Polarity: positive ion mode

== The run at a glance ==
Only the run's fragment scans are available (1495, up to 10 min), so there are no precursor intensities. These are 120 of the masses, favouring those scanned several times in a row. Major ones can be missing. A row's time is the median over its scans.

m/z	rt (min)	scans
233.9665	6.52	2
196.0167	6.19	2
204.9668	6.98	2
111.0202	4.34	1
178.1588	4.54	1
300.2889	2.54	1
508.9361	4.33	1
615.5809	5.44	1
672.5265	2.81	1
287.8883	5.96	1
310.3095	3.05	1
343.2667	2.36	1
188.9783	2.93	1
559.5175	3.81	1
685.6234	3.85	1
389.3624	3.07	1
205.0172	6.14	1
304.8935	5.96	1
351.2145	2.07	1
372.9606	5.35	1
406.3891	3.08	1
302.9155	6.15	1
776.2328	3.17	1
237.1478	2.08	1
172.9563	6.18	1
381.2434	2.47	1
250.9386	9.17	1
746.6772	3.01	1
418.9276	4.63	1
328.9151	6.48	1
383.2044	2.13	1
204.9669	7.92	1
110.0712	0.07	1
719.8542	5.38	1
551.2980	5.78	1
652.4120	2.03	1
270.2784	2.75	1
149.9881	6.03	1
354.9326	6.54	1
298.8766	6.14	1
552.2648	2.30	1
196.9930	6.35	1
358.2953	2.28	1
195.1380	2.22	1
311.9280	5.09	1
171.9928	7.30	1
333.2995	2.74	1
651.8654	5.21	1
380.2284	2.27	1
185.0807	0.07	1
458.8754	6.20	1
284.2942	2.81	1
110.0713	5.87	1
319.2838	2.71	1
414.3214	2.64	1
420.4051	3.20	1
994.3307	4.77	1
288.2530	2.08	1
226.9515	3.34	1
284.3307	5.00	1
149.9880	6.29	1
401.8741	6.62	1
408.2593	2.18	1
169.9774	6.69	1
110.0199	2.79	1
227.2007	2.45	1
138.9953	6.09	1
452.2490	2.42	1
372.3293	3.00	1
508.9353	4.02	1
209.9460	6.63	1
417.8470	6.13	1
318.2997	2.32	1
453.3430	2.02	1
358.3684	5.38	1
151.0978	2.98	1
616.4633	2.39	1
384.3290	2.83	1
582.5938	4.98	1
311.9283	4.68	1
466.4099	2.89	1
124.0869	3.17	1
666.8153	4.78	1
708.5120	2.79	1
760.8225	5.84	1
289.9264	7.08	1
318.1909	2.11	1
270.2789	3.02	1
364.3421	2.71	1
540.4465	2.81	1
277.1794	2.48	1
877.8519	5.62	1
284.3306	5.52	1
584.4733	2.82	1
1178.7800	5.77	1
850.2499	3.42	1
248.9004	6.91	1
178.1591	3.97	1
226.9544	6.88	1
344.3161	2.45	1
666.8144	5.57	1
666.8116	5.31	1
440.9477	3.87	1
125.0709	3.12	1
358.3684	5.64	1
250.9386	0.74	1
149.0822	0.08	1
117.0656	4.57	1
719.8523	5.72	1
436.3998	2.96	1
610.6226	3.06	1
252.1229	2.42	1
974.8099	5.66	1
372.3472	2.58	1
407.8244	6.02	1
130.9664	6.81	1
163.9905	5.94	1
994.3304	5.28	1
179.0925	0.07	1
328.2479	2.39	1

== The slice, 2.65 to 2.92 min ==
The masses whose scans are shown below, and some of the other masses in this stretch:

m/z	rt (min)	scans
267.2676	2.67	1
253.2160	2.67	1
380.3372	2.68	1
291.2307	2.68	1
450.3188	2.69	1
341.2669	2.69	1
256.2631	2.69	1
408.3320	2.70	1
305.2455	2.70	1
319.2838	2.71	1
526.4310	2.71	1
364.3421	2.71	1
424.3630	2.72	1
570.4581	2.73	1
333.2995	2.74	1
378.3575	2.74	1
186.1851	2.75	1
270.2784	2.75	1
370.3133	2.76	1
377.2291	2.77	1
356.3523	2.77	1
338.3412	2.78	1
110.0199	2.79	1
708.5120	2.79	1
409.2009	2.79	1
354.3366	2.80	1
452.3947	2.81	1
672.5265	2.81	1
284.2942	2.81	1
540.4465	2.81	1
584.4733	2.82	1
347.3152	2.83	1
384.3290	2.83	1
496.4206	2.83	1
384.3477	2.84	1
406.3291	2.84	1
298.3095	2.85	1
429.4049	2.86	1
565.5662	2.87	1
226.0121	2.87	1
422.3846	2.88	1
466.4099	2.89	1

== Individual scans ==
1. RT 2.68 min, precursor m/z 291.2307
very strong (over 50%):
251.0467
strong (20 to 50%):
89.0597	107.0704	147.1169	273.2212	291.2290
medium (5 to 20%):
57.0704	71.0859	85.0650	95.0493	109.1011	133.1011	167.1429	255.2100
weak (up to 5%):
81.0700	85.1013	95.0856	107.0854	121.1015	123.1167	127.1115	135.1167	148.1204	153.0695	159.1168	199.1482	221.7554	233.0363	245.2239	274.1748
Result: Tentative composition C19H31O2+. Confidence 0.86.
Assigned peaks: 291.2290 C19H31O2+ precursor; 273.2212 C19H29O+ loss of H2O; 255.2100 C19H27+ loss of 2 H2O; 167.1429 C11H19O+; 147.1169 C11H15+; 135.1167 C10H15+; 133.1011 C10H13+; 109.1011 C8H13+; 95.0493 C6H7O+; 85.1013 C6H13+; 85.0650 C5H9O+; 71.0859 C5H11+; 57.0704 C4H9+
Structure candidates for C19H30O2 [M+H]+, most likely first: androst-5-en-3beta,17beta-diol, CC12CCC(O)CC1=CCC1C2CCC2(C)C(O)CCC12: 0.35; 4-Androstenediol, CC12CCC(O)C=C1CCC1C2CCC2(C)C(O)CCC12: 0.16; CC12CCC(O)CC1=CCC1C2CCC2(C)CCCC12O: 0.06; something else: 0.43

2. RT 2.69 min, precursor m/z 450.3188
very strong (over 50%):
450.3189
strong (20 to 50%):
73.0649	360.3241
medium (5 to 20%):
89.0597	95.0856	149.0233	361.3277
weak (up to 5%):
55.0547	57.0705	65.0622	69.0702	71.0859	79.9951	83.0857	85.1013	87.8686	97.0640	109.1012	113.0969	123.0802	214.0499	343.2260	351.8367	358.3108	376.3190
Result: Small ions: 113.0969 C7H13O+, 109.1012 C8H13+, 95.0856 C7H11+, 89.0597 C4H9O2+, 85.1013 C6H13+, 83.0857 C6H11+, 71.0859 C5H11+, 69.0702 C5H9+, 57.0705 C4H9+, 55.0547 C4H7+. Formula candidates: C26H44NO5+ 0.21.

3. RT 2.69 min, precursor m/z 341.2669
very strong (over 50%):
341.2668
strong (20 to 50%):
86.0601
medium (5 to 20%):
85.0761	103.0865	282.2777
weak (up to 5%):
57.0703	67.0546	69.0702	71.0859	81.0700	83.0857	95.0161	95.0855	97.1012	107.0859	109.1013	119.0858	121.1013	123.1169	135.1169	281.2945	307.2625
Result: Ion formula C18H38NaO4+; adduct and structure open. This ion alone may not settle the call.

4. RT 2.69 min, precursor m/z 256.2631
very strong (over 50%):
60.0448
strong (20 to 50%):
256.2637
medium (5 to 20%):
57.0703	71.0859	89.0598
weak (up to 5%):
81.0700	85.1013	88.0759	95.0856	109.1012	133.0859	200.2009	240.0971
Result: Likely N-tetradecylacetamide, CCCCCCCCCCCCCCNC(C)=O or a close isomer (C16H33NO, [M+H]+). Confidence 0.71.
Assigned peaks: 256.2637 C16H34NO+ precursor; 95.0856 C7H11+; 88.0759 C4H10NO+; 85.1013 C6H13+; 71.0859 C5H11+; 60.0448 C2H6NO+; 57.0703 C4H9+

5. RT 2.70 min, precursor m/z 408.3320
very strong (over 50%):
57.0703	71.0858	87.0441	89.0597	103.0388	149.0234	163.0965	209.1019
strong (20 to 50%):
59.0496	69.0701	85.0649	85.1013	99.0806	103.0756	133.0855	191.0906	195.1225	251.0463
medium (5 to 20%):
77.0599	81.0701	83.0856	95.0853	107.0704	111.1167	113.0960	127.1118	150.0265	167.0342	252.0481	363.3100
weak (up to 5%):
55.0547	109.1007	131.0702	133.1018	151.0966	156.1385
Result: Ion C21H46NO6+, likely [M+NH4]+ of C21H42O6; structure open. Confidence 0.75.
Assigned peaks: 363.3100 C20H43O5+ loss of CH3NO; 209.1019 C8H17O6+; 195.1225 C8H19O5+; 191.0906 C8H15O5+; 163.0965 C7H15O4+; 156.1385 C9H18NO+; 151.0966 C6H15O4+; 133.1018 C10H13+; 131.0702 C6H11O3+; 127.1118 C8H15O+; 113.0960 C7H13O+; 111.1167 C8H15+; 107.0704 C4H11O3+; 103.0756 C5H11O2+; 103.0388 C4H7O3+; 99.0806 C6H11O+; 95.0853 C7H11+; 87.0441 C4H7O2+; 85.1013 C6H13+; 85.0649 C5H9O+; 83.0856 C6H11+; 81.0701 C6H9+; 77.0599 C3H9O2+; 71.0858 C5H11+; 69.0701 C5H9+; 59.0496 C3H7O+; 57.0703 C4H9+
Structure candidates for C21H42O6 [M+NH4]+, most likely first: tridecyl 2-[2-[2-(2-hydroxyethoxy)ethoxy]ethoxy]acetate, CCCCCCCCCCCCCOC(=O)COCCOCCOCCO: 0.10; 2-[2-[2-(2-tridecoxyethoxy)ethoxy]ethoxy]acetic acid, CCCCCCCCCCCCCOCCOCCOCCOCC(=O)O: 0.10; something else: 0.80

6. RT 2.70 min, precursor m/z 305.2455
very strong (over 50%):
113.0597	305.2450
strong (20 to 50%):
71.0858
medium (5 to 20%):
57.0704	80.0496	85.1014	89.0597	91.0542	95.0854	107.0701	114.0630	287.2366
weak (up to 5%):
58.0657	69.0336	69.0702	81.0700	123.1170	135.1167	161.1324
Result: Formula candidates: C20H33O2+ 0.71. If C20H33O2+: assigned ions: 287.2366 C20H31O+, 113.0597 C6H9O2+, 95.0854 C7H11+, 91.0542 C7H7+, 85.1014 C6H13+, 71.0858 C5H11+, 57.0704 C4H9+.

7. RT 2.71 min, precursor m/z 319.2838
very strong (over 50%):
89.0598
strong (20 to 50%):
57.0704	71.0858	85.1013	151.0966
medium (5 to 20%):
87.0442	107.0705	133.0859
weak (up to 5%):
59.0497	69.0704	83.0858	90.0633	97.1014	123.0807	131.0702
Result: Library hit: Triethylene Glycol Monododecyl Ether; C18H38O4; [M+H]+; CCCCCCCCCCCCOCCOCCOCCO. Chain, branch and double-bond positions are not determined.
Assigned peaks: 151.0966 C6H15O4+; 107.0705 C4H11O3+; 97.1014 C7H13+; 85.1013 C6H13+; 71.0858 C5H11+; 57.0704 C4H9+

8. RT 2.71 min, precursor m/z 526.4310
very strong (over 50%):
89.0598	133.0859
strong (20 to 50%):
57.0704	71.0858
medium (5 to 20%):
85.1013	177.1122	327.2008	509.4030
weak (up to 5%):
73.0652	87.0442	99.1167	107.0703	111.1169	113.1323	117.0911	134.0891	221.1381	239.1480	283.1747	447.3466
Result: Tentatively CCCCCCCCCCCCCOCCOCCOCCOCCOCCOCCOCCO or a related isomer (C27H56O8, [M+NH4]+). Confidence 0.69. Likely class: Organooxygen compounds.
Assigned peaks: 509.4030 C27H57O8+ loss of NH3; 327.2008 C14H31O8+; 85.1013 C6H13+; 71.0858 C5H11+; 57.0704 C4H9+

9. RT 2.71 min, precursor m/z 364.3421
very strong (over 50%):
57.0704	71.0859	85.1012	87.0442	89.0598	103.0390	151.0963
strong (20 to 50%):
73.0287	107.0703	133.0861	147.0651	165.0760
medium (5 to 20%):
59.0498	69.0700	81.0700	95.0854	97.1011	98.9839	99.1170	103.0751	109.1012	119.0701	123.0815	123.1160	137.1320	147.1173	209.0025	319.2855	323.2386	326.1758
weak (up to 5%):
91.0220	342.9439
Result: Ion C20H46NO4+, likely [M+NH4]+ of C20H42O4; structure open. Confidence 0.95. Likely class: Organooxygen compounds.
Assigned peaks: 319.2855 C18H39O4+ loss of C2H7N; 151.0963 C6H15O4+; 147.1173 C11H15+; 137.1320 C10H17+; 123.1160 C9H15+; 123.0815 C8H11O+; 119.0701 C5H11O3+; 109.1012 C8H13+; 107.0703 C4H11O3+; 103.0751 C5H11O2+; 103.0390 C4H7O3+; 99.1170 C7H15+; 97.1011 C7H13+; 95.0854 C7H11+; 87.0442 C4H7O2+; 85.1012 C6H13+; 81.0700 C6H9+; 73.0287 C3H5O2+; 71.0859 C5H11+; 69.0700 C5H9+; 59.0498 C3H7O+; 57.0704 C4H9+
Structure candidates for C20H42O4 [M+NH4]+, most likely first: 2-[2-(2-tetradecoxyethoxy)ethoxy]ethanol, CCCCCCCCCCCCCCOCCOCCOCCO: 0.44; something else: 0.56

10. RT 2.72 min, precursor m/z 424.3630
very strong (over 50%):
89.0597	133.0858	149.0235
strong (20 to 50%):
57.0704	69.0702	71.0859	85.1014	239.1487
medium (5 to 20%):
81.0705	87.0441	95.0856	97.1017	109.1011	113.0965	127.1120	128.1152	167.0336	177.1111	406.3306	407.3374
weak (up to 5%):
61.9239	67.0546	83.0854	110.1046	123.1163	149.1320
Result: Tentatively Laureth-5, CCCCCCCCCCCCOCCOCCOCCOCCOCCO or a related isomer (C22H46O6, [M+NH4]+). Confidence 0.58. Likely class: Organooxygen compounds.
Assigned peaks: 407.3374 C22H47O6+ loss of NH3; 239.1487 C10H23O6+; 149.1320 C11H17+; 127.1120 C8H15O+; 123.1163 C9H15+; 113.0965 C7H13O+; 109.1011 C8H13+; 97.1017 C7H13+; 95.0856 C7H11+; 87.0441 C4H7O2+; 85.1014 C6H13+; 83.0854 C6H11+; 81.0705 C6H9+; 71.0859 C5H11+; 69.0702 C5H9+; 57.0704 C4H9+

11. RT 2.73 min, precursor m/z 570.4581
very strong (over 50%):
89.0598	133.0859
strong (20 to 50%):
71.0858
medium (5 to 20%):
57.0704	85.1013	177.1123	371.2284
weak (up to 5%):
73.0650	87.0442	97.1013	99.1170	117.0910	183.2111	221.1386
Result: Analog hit: Polidocanol | CCCCCCCCCCCCOCCOCCOCCOCCOCCOCCOCCOCCOCCO | [M+NH4]+ | delta -30.0106 | -CH2O. Likely C29H60O9, observed as [M+NH4]+. Treat the relationship as a lead only.
Assigned peaks: 221.1386 C10H21O5+; 183.2111 C13H27+; 177.1123 C8H17O4+; 133.0859 C6H13O3+; 117.0910 C6H13O2+; 99.1170 C7H15+; 97.1013 C7H13+; 89.0598 C4H9O2+; 87.0442 C4H7O2+; 85.1013 C6H13+; 73.0650 C4H9O+; 71.0858 C5H11+; 57.0704 C4H9+

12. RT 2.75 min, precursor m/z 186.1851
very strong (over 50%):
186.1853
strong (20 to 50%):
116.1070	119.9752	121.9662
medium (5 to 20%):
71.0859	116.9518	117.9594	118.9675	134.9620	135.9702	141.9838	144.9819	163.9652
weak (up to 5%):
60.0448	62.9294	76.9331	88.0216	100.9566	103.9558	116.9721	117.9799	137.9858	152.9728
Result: Ion C11H24NO+, likely [M+H]+ of C11H23NO; structure open.

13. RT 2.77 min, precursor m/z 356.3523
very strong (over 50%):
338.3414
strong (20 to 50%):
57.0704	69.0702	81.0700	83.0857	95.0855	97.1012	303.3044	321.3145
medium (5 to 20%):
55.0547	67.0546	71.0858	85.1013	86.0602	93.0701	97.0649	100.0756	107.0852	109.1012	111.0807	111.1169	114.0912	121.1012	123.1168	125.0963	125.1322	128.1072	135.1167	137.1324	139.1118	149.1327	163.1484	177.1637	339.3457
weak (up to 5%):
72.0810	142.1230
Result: Ion C22H46NO2+, likely [M+H]+ of C22H45NO2; structure open. Confidence 0.93. Likely class: Fatty Acyls.
Assigned peaks: 338.3414 C22H44NO+ loss of H2O; 321.3145 C22H41O+ loss of H2O + NH3; 303.3044 C22H39+ loss of 2 H2O + NH3; 177.1637 C13H21+; 163.1484 C12H19+; 149.1327 C11H17+; 142.1230 C8H16NO+; 139.1118 C9H15O+; 137.1324 C10H17+; 135.1167 C10H15+; 128.1072 C7H14NO+; 125.1322 C9H17+; 125.0963 C8H13O+; 123.1168 C9H15+; 121.1012 C9H13+; 114.0912 C6H12NO+; 111.1169 C8H15+; 111.0807 C7H11O+; 109.1012 C8H13+; 107.0852 C8H11+; 100.0756 C5H10NO+; 97.1012 C7H13+; 97.0649 C6H9O+; 95.0855 C7H11+; 93.0701 C7H9+; 86.0602 C4H8NO+; 85.1013 C6H13+; 83.0857 C6H11+; 81.0700 C6H9+; 72.0810 C4H10N+; 71.0858 C5H11+; 69.0702 C5H9+; 67.0546 C5H7+; 57.0704 C4H9+; 55.0547 C4H7+

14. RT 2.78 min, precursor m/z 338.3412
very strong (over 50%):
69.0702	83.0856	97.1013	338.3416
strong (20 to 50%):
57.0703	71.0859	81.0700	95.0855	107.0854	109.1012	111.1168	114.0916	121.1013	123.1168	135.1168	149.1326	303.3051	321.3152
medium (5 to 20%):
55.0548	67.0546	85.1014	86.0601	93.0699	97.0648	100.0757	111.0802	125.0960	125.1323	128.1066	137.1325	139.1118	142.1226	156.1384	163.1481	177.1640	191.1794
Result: Appears at about the same time as scan 13, and together they fit one molecule, C22H45NO2, as [M+H]+ there and [M+H-H2O]+ here. That would make the ion C22H44NO+.
Assigned peaks: 338.3416 C22H44NO+ precursor; 321.3152 C22H41O+ loss of NH3; 303.3051 C22H39+ loss of H2O + NH3; 177.1640 C13H21+; 163.1481 C12H19+; 156.1384 C9H18NO+; 149.1326 C11H17+; 142.1226 C8H16NO+; 139.1118 C9H15O+; 137.1325 C10H17+; 135.1168 C10H15+; 128.1066 C7H14NO+; 125.1323 C9H17+; 125.0960 C8H13O+; 123.1168 C9H15+; 121.1013 C9H13+; 114.0916 C6H12NO+; 111.1168 C8H15+; 111.0802 C7H11O+; 109.1012 C8H13+; 107.0854 C8H11+; 100.0757 C5H10NO+; 97.1013 C7H13+; 97.0648 C6H9O+; 95.0855 C7H11+; 93.0699 C7H9+; 86.0601 C4H8NO+; 85.1014 C6H13+; 83.0856 C6H11+; 81.0700 C6H9+; 71.0859 C5H11+; 69.0702 C5H9+; 67.0546 C5H7+; 57.0703 C4H9+; 55.0548 C4H7+

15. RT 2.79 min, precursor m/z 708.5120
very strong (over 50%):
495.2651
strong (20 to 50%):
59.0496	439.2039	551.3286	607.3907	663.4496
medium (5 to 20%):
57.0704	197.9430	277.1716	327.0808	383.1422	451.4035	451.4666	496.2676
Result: Small ions: 59.0496 C3H7O+, 57.0704 C4H9+.

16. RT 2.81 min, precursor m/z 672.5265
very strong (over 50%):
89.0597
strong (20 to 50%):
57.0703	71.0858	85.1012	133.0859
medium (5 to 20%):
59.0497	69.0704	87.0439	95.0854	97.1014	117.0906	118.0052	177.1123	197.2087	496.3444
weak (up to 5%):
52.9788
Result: Tentatively CCCCCCCCCCCCCCOCCOCCOCCOCCOCCOCCOCCOCCOCCOCCO or a related isomer (C34H70O11, [M+NH4]+). Confidence 0.53. Likely class: Organooxygen compounds.
Assigned peaks: 177.1123 C8H17O4+; 133.0859 C6H13O3+; 117.0906 C6H13O2+; 97.1014 C7H13+; 95.0854 C7H11+; 89.0597 C4H9O2+; 87.0439 C4H7O2+; 85.1012 C6H13+; 71.0858 C5H11+; 69.0704 C5H9+; 59.0497 C3H7O+; 57.0703 C4H9+
Structure candidates for C34H70O11 [M+NH4]+, most likely first: CCCCCCCCCCCCCCOCCOCCOCCOCCOCCOCCOCCOCCOCCOCCO: 0.36; something else: 0.64

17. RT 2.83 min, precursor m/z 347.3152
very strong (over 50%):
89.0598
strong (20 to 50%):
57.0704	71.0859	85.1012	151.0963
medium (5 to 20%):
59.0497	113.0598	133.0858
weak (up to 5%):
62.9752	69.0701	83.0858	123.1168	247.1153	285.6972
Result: Tentatively 2-[2-(2-tetradecoxyethoxy)ethoxy]ethanol, CCCCCCCCCCCCCCOCCOCCOCCO or a related isomer (C20H42O4, [M+H]+). Confidence 0.52. Likely class: Organooxygen compounds.
Assigned peaks: 151.0963 C6H15O4+; 113.0598 C6H9O2+; 85.1012 C6H13+; 71.0859 C5H11+; 59.0497 C3H7O+; 57.0704 C4H9+
Structure candidates for C20H42O4 [M+H]+, most likely first: 2-[2-(2-tetradecoxyethoxy)ethoxy]ethanol, CCCCCCCCCCCCCCOCCOCCOCCO: 0.41; something else: 0.59

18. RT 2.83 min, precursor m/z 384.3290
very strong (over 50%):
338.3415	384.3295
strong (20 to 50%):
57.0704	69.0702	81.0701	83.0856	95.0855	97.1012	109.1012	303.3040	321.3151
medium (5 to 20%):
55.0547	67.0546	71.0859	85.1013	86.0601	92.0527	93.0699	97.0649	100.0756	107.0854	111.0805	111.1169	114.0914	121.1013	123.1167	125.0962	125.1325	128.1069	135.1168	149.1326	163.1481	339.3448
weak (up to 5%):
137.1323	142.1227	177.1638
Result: Tentative composition C23H46NOS+. This spectrum alone may not be enough to confirm it. Confidence 0.50.
Assigned peaks: 384.3295 C23H46NOS+ precursor; 338.3415 C22H44NO+ loss of CH2S; 321.3151 C22H41O+ loss of CH5NS; 303.3040 C22H39+; 177.1638 C13H21+; 163.1481 C12H19+; 149.1326 C11H17+; 142.1227 C8H16NO+; 137.1323 C10H17+; 135.1168 C10H15+; 128.1069 C7H14NO+; 125.1325 C9H17+; 125.0962 C8H13O+; 123.1167 C9H15+; 121.1013 C9H13+; 114.0914 C6H12NO+; 111.1169 C8H15+; 111.0805 C7H11O+; 109.1012 C8H13+; 107.0854 C8H11+; 100.0756 C5H10NO+; 97.1012 C7H13+; 97.0649 C6H9O+; 95.0855 C7H11+; 93.0699 C7H9+; 92.0527 C3H10NS+; 86.0601 C4H8NO+; 85.1013 C6H13+; 83.0856 C6H11+; 81.0701 C6H9+; 71.0859 C5H11+; 69.0702 C5H9+; 67.0546 C5H7+; 57.0704 C4H9+; 55.0547 C4H7+

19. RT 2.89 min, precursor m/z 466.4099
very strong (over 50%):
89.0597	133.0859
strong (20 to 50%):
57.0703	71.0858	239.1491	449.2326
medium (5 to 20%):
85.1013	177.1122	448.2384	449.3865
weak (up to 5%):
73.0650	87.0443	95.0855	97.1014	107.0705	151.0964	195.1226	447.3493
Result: Tentatively CCCCCCCCCCCCCCCOCCOCCOCCOCCOCCO or a related isomer (C25H52O6, [M+NH4]+). Confidence 0.50. Likely class: Organooxygen compounds.
Assigned peaks: 449.3865 C25H53O6+ loss of NH3; 239.1491 C10H23O6+; 85.1013 C6H13+; 73.0650 C4H9O+; 71.0858 C5H11+; 57.0703 C4H9+

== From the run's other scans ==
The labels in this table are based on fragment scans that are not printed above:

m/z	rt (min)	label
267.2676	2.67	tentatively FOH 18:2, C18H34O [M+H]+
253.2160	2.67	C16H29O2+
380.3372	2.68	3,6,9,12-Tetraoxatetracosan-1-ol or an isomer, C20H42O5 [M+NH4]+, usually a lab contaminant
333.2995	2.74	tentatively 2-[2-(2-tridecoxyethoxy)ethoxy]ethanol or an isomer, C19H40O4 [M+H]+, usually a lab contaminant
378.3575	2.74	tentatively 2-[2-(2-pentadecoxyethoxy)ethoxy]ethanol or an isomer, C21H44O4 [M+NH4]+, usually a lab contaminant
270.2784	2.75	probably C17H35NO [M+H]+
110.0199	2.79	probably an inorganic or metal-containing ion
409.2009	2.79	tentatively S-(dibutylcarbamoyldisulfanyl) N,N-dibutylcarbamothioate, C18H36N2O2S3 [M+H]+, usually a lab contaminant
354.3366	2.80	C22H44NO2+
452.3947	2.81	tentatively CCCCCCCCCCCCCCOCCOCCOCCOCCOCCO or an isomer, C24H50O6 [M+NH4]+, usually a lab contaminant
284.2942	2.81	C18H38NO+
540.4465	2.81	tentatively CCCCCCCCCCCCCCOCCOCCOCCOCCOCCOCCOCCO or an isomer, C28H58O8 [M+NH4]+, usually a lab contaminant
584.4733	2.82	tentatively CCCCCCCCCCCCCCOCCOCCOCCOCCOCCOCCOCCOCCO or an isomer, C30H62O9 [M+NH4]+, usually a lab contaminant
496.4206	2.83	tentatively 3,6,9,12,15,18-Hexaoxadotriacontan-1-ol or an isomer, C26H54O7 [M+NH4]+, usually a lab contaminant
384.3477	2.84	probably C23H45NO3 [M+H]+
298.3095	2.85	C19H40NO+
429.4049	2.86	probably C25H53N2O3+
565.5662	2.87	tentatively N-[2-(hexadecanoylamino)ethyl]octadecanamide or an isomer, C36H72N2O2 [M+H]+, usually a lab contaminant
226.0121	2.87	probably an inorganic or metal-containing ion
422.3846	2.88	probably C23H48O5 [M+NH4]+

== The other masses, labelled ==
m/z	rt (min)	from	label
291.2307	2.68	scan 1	tentatively C19H31O2+
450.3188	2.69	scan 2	unlabelled
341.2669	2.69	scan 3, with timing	probably [M+Na]+ of the molecule that gives 319.2838 (putatively Triethylene Glycol Monododecyl Ether or an isomer), usually a lab contaminant
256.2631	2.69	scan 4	likely N-tetradecylacetamide or an isomer, C16H33NO [M+H]+, usually a lab contaminant
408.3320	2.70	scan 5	probably C21H42O6 [M+NH4]+
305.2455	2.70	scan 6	unlabelled
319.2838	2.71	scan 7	putatively Triethylene Glycol Monododecyl Ether or an isomer, C18H38O4 [M+H]+, usually a lab contaminant
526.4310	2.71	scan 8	tentatively CCCCCCCCCCCCCOCCOCCOCCOCCOCCOCCOCCO or an isomer, C27H56O8 [M+NH4]+, usually a lab contaminant
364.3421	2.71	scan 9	probably C20H42O4 [M+NH4]+, in a PEG-type series, so probably a contaminant
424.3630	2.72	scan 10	tentatively Laureth-5 or an isomer, C22H46O6 [M+NH4]+, usually a lab contaminant
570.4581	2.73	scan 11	probably C29H60O9 [M+NH4]+, in a PEG-type series, so probably a contaminant
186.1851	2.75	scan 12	probably C11H23NO [M+H]+
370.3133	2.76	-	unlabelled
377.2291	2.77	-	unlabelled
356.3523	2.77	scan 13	probably C22H45NO2 [M+H]+
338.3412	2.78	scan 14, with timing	probably [M+H-H2O]+ of the molecule that gives 356.3523 (C22H45NO2)
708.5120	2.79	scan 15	unlabelled
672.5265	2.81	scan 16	tentatively CCCCCCCCCCCCCCOCCOCCOCCOCCOCCOCCOCCOCCOCCOCCO or an isomer, C34H70O11 [M+NH4]+, usually a lab contaminant
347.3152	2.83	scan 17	tentatively 2-[2-(2-tetradecoxyethoxy)ethoxy]ethanol or an isomer, C20H42O4 [M+H]+, usually a lab contaminant
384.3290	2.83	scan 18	tentatively C23H46NOS+
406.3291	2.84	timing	probably [M+Na]+ of the molecule that gives 384.3477 (C23H45NO3)
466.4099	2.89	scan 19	tentatively CCCCCCCCCCCCCCCOCCOCCOCCOCCOCCO or an isomer, C25H52O6 [M+NH4]+, usually a lab contaminant

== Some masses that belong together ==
- At 2.71 min, 2 masses probably come from one molecule, putatively Triethylene Glycol Monododecyl Ether or an isomer (C18H38O4), usually a lab contaminant: 319.2838 [M+H]+ and 341.2669 [M+Na]+.
- At 2.77 min, 2 masses probably come from one molecule, C22H45NO2: 356.3523 [M+H]+ and 338.3412 [M+H-H2O]+.
- At 2.84 min, 2 masses probably come from one molecule, C23H45NO3: 384.3477 [M+H]+ and 406.3291 [M+Na]+.